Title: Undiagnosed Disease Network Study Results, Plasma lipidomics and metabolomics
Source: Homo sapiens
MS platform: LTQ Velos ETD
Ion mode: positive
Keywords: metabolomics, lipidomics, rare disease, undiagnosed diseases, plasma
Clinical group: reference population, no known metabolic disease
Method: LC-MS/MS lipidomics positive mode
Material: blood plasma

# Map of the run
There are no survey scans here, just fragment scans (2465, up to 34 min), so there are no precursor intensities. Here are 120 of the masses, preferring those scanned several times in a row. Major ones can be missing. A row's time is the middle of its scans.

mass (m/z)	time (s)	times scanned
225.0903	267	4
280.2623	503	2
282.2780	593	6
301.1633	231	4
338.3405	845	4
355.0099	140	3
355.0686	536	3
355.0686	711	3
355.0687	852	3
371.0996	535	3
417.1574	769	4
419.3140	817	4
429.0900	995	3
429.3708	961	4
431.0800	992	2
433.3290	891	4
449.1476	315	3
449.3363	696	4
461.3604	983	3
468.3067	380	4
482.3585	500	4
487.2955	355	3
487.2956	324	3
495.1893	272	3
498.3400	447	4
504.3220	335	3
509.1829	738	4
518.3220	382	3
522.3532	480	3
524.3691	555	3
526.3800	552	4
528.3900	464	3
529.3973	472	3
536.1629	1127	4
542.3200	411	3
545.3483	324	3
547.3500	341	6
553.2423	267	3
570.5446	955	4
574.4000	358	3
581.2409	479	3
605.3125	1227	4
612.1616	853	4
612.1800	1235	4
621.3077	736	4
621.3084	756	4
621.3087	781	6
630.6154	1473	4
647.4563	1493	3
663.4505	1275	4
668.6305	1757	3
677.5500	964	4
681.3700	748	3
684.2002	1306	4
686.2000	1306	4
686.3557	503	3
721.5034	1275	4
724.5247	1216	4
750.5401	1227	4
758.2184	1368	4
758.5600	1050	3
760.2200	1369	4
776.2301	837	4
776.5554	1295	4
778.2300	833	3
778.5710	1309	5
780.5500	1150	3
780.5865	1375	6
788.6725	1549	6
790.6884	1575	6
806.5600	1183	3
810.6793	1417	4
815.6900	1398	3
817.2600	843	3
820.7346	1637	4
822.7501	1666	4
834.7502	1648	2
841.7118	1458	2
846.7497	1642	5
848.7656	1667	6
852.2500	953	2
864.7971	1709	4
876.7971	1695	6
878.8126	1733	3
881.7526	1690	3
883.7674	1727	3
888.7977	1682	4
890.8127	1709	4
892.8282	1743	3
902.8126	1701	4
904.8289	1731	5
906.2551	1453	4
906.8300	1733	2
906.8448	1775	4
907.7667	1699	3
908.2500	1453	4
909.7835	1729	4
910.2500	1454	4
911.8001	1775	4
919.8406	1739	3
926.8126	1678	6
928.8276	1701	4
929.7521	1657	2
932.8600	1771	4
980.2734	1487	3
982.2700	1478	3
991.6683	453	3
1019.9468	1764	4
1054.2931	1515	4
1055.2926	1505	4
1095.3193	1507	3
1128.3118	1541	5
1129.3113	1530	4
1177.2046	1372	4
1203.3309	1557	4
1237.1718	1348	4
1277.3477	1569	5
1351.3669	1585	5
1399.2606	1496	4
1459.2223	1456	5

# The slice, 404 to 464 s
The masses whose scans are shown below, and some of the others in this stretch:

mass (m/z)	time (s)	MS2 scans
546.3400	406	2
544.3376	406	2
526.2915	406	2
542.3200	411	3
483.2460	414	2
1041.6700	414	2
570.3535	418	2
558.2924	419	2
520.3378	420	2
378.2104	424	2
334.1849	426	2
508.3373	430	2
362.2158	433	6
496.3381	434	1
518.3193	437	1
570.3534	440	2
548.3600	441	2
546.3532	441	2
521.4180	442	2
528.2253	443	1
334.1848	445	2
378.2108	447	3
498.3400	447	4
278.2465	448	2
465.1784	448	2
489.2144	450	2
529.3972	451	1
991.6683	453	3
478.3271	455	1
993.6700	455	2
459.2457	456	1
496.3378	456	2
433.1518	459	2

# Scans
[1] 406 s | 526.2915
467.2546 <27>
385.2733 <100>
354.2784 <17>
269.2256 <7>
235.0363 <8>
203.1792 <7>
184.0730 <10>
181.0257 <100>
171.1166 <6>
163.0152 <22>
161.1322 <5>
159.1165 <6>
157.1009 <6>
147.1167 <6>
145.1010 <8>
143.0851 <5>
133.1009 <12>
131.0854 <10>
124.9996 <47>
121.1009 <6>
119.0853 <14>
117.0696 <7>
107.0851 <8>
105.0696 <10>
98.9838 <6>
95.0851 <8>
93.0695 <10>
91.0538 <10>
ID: Composition C27H45NO7P+; not identified further.
Peak formulas, by exact mass:
- 91.0538 C7H7+
- 93.0695 C7H9+
- 95.0851 C7H11+
- 98.9838 H4O4P+
- 105.0696 C8H9+
- 107.0851 C8H11+
- 117.0696 C9H9+
- 119.0853 C9H11+
- 121.1009 C9H13+
- 124.9996 C2H6O4P+
- 131.0854 C10H11+
- 133.1009 C10H13+
- 143.0851 C11H11+
- 145.1010 C11H13+
- 147.1167 C11H15+
- 157.1009 C12H13+
- 159.1165 C12H15+
- 161.1322 C12H17+
- 163.0152 C5H8O4P+
- 171.1166 C13H15+
- 181.0257 C5H10O5P+
- 184.0730 C5H15NO4P+
- 203.1792 C15H23+
- 235.0363 C8H12O6P+
- 269.2256 C20H29+
- 354.2784 C24H36NO+
- 385.2733 C25H37O3+
- 467.2546 C25H40O6P+ (loss of C2H5NO)

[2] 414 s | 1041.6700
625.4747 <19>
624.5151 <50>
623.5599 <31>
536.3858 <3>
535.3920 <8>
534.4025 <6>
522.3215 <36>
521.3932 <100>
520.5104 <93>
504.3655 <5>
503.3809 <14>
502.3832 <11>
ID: Ion formula probably C52H101N2O14P2+. The selected precursor is its M+2 isotope peak.

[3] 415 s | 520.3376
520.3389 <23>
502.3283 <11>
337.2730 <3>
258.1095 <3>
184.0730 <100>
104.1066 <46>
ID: Fragments are those of a lysophosphatidylcholine. Mass fits LPC 18:2, C26H50NO7P, as [M+H]+.
Peak formulas, by exact mass:
- 104.1066 C5H14NO+
- 184.0730 C5H15NO4P+
- 502.3283 C26H49NO6P+ (loss of H2O)
- 520.3389 precursor

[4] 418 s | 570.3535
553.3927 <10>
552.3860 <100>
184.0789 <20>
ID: Ion formula probably C30H53NO7P+. This scan alone may not settle the call. Much of the strong signal is not assigned to this ion.

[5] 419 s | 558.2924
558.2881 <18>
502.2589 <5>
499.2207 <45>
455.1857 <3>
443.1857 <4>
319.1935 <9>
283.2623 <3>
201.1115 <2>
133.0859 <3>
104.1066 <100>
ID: Elutes with scan 3, and together they fit one molecule, C26H50NO7P, as [M+H]+ there and [M+K]+ here. Tentatively the lipid LPC 18:2 (C26H50NO7P, [M+K]+). This ion alone may not settle the call.
Peak formulas, by exact mass:
- 104.1066 C5H14NO+
- 499.2207 C23H41KO7P+ (loss of C3H9N)
- 558.2881 precursor

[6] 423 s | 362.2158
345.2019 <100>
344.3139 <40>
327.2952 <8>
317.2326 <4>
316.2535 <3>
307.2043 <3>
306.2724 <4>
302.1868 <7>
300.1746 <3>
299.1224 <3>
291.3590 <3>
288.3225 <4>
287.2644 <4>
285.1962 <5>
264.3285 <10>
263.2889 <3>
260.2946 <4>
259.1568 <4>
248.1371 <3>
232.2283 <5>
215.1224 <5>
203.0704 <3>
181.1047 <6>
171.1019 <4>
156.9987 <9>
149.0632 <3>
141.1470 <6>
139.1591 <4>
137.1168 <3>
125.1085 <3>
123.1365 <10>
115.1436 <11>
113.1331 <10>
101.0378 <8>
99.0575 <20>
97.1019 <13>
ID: Composition C17H32NO7+; not identified further. This scan alone may not settle the call.

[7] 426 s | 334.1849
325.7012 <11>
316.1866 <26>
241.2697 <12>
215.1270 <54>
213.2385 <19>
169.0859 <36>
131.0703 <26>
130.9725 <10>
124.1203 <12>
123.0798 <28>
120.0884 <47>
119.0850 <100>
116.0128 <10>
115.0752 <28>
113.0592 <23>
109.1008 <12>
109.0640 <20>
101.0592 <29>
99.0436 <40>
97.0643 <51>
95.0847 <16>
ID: Likely formula C15H24O7 ([M+NH4]+, ion C15H28NO7+). This scan alone may not settle the call.
Peak formulas, by exact mass:
- 95.0847 C7H11+
- 97.0643 C6H9O+
- 99.0436 C5H7O2+
- 101.0592 C5H9O2+
- 109.0640 C7H9O+
- 109.1008 C8H13+
- 113.0592 C6H9O2+
- 115.0752 C6H11O2+
- 119.0850 C9H11+
- 123.0798 C8H11O+
- 131.0703 C6H11O3+
- 169.0859 C9H13O3+
- 215.1270 C11H19O4+

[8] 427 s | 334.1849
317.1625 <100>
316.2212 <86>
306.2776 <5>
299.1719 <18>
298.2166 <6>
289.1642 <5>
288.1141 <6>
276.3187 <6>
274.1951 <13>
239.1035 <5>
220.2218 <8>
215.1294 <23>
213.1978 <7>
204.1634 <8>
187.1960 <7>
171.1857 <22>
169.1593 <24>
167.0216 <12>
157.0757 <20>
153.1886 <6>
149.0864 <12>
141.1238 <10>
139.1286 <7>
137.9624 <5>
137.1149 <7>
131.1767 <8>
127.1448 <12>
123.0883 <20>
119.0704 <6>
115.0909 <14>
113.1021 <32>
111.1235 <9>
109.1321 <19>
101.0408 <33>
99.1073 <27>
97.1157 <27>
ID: Composition C15H28NO7+; not identified further. This scan alone may not settle the call.

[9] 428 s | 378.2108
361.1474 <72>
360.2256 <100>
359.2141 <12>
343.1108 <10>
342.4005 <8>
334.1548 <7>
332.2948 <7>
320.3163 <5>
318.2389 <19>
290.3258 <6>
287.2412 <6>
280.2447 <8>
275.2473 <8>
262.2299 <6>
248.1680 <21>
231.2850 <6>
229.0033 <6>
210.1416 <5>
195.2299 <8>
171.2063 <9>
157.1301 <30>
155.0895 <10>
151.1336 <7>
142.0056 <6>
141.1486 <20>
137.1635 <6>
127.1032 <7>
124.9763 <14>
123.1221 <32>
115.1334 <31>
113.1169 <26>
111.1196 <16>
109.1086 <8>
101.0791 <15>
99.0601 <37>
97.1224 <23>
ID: Ion formula probably C17H32NO8+. This scan alone may not settle the call.

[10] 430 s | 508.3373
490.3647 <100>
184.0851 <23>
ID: Ion formula probably C25H51NO7P+. This scan alone may not settle the call. Much of the strong signal is not assigned to this ion.

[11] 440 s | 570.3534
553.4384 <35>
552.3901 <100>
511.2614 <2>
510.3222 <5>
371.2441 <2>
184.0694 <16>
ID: Composition C30H53NO7P+; not identified further. This scan alone may not settle the call. Much of the strong signal is not assigned to this ion.

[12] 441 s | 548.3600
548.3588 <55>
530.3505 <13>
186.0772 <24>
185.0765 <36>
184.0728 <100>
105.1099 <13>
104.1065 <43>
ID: Tentatively the lipid LPC 20:3 (C28H52NO7P, [M+H]+). The selected precursor is its M+2 isotope peak.

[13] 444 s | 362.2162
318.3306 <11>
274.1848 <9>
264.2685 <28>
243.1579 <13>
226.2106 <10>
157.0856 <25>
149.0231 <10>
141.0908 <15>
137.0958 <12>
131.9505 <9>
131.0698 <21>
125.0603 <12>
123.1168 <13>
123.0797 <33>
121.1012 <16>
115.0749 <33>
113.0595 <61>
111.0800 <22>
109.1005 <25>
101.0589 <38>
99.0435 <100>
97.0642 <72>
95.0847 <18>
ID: Likely formula C17H28O7 ([M+NH4]+, ion C17H32NO7+).
Peak formulas, by exact mass:
- 95.0847 C7H11+
- 97.0642 C6H9O+
- 99.0435 C5H7O2+
- 101.0589 C5H9O2+
- 109.1005 C8H13+
- 111.0800 C7H11O+
- 113.0595 C6H9O2+
- 115.0749 C6H11O2+
- 121.1012 C9H13+
- 123.0797 C8H11O+
- 123.1168 C9H15+
- 125.0603 C7H9O2+
- 131.0698 C6H11O3+
- 137.0958 C9H13O+
- 141.0908 C8H13O2+
- 149.0231 C8H5O3+
- 157.0856 C8H13O3+
- 243.1579 C13H23O4+

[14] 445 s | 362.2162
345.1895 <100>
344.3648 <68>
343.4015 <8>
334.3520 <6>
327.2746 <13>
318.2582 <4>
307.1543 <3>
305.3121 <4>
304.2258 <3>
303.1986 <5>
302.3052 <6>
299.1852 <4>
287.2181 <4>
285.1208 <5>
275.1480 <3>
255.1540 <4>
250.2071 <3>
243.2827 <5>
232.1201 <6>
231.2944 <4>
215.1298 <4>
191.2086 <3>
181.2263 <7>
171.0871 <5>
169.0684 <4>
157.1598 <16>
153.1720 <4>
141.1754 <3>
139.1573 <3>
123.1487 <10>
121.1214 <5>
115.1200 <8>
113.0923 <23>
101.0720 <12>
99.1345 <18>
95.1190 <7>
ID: Composition C17H32NO7+; not identified further. This scan alone may not settle the call.

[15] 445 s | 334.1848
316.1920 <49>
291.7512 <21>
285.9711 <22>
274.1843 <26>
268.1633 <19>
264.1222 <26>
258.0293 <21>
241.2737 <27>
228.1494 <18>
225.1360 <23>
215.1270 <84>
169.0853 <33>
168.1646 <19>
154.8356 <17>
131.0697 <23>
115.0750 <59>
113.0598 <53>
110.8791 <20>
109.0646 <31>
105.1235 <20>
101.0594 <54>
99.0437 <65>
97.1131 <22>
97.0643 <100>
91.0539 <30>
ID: Composition C15H28NO7+; not identified further. This scan alone may not settle the call.
Peak formulas, by exact mass:
- 91.0539 C7H7+
- 97.0643 C6H9O+
- 99.0437 C5H7O2+
- 101.0594 C5H9O2+
- 109.0646 C7H9O+
- 113.0598 C6H9O2+
- 115.0750 C6H11O2+
- 131.0697 C6H11O3+
- 169.0853 C9H13O3+
- 215.1270 C11H19O4+
- 225.1360 C12H19NO3+•
- 264.1222 C14H18NO4+

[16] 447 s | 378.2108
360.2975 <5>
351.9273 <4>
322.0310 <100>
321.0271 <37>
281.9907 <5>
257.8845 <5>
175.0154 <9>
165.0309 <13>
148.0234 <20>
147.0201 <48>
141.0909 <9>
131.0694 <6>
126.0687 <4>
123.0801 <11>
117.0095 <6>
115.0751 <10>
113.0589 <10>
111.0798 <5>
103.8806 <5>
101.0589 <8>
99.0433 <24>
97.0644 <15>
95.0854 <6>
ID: Ion formula probably C17H32NO8+. This spectrum alone may not be enough to confirm it.

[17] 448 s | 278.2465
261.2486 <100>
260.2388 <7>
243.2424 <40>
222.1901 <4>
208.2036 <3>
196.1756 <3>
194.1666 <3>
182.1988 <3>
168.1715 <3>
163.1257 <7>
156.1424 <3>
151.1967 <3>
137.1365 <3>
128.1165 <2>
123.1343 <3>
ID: Composition C18H32NO+; not identified further. This scan alone may not settle the call. Much of the strong signal is not assigned to this ion.

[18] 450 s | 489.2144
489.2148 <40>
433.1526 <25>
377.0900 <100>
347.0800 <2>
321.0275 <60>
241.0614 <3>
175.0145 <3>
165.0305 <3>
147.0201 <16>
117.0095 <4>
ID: Mass differences fit C4H8 to 433.1526. Tentative formulas, best first: C28H35NaO4P+, score 0.21.

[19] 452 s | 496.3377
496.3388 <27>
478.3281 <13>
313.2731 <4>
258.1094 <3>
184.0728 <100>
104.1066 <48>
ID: Fragments are those of a lysophosphatidylcholine. Mass fits LPC 16:0, C24H50NO7P, as [M+H]+.
Peak formulas, by exact mass:
- 104.1066 C5H14NO+
- 184.0728 C5H15NO4P+
- 478.3281 C24H49NO6P+ (loss of H2O)
- 496.3388 precursor

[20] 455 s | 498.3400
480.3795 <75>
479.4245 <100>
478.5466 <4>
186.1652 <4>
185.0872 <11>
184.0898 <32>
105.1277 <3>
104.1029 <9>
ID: Ion formula probably C27H48NO7+. This scan alone may not settle the call. Much of the strong signal is not assigned to this ion.

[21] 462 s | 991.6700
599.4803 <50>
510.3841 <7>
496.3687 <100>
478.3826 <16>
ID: Elutes with scan 19, and the two masses fit one molecule, C24H50NO7P, as [M+H]+ there and [2M+H]+ here. So this ion is probably C48H101N2O14P2+.
Peak formulas, by exact mass:
- 599.4803 C35H68O5P+

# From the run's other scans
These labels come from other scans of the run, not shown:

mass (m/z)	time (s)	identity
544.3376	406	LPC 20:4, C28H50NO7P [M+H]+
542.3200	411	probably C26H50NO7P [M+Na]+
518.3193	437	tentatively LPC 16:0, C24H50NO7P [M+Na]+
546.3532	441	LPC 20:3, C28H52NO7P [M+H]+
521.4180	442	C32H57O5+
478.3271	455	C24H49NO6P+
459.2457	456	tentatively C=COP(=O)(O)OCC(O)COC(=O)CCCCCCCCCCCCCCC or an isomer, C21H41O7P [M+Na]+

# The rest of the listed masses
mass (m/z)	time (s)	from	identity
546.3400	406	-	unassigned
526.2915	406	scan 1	C27H45NO7P+
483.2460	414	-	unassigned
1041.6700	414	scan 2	perhaps an isotope peak of C52H101N2O14P2+
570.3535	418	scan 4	tentatively C30H53NO7P+ (the spectrum may be mixed)
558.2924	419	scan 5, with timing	probably [M+K]+ of the molecule that gives 520.3378 (LPC 18:2)
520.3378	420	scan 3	LPC 18:2, C26H50NO7P [M+H]+
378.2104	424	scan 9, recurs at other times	tentatively C17H32NO8+ (perhaps background, or a peak's tail)
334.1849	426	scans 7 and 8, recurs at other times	probably C15H24O7 [M+NH4]+ (perhaps background, or a peak's tail)
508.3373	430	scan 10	tentatively C25H51NO7P+ (the spectrum may be mixed)
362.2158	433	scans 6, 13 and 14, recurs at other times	probably C17H28O7 [M+NH4]+ (perhaps background, or a peak's tail)
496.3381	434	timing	probably [M+H]+ of the molecule that gives 518.3193 (tentatively LPC 16:0)
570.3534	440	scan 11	probably C30H53NO7P+ (the spectrum may be mixed)
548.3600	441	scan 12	perhaps an isotope peak of C28H53NO7P+
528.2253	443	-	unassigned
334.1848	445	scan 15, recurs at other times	probably C15H28NO7+ (perhaps background, or a peak's tail)
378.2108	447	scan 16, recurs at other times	tentatively C17H32NO8+ (perhaps background, or a peak's tail)
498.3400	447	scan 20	tentatively C27H48NO7+ (the spectrum may be mixed)
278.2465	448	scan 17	probably C18H32NO+ (the spectrum may be mixed)
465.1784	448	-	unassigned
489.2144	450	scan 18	unassigned
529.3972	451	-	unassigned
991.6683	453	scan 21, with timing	probably [2M+H]+ of the molecule that gives 496.3378 (LPC 16:0)
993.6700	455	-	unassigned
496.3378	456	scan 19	LPC 16:0, C24H50NO7P [M+H]+
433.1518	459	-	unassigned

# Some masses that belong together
- At 420 s, 2 masses probably come from one molecule, LPC 18:2 (C26H50NO7P): 520.3378 [M+H]+ and 558.2924 [M+K]+.
- At 437 s, 2 masses probably come from one molecule, tentatively LPC 16:0 (C24H50NO7P): 518.3193 [M+Na]+ and 496.3381 [M+H]+.
- At 456 s, 2 masses probably come from one molecule, LPC 16:0 (C24H50NO7P): 496.3378 [M+H]+ and 991.6683 [2M+H]+.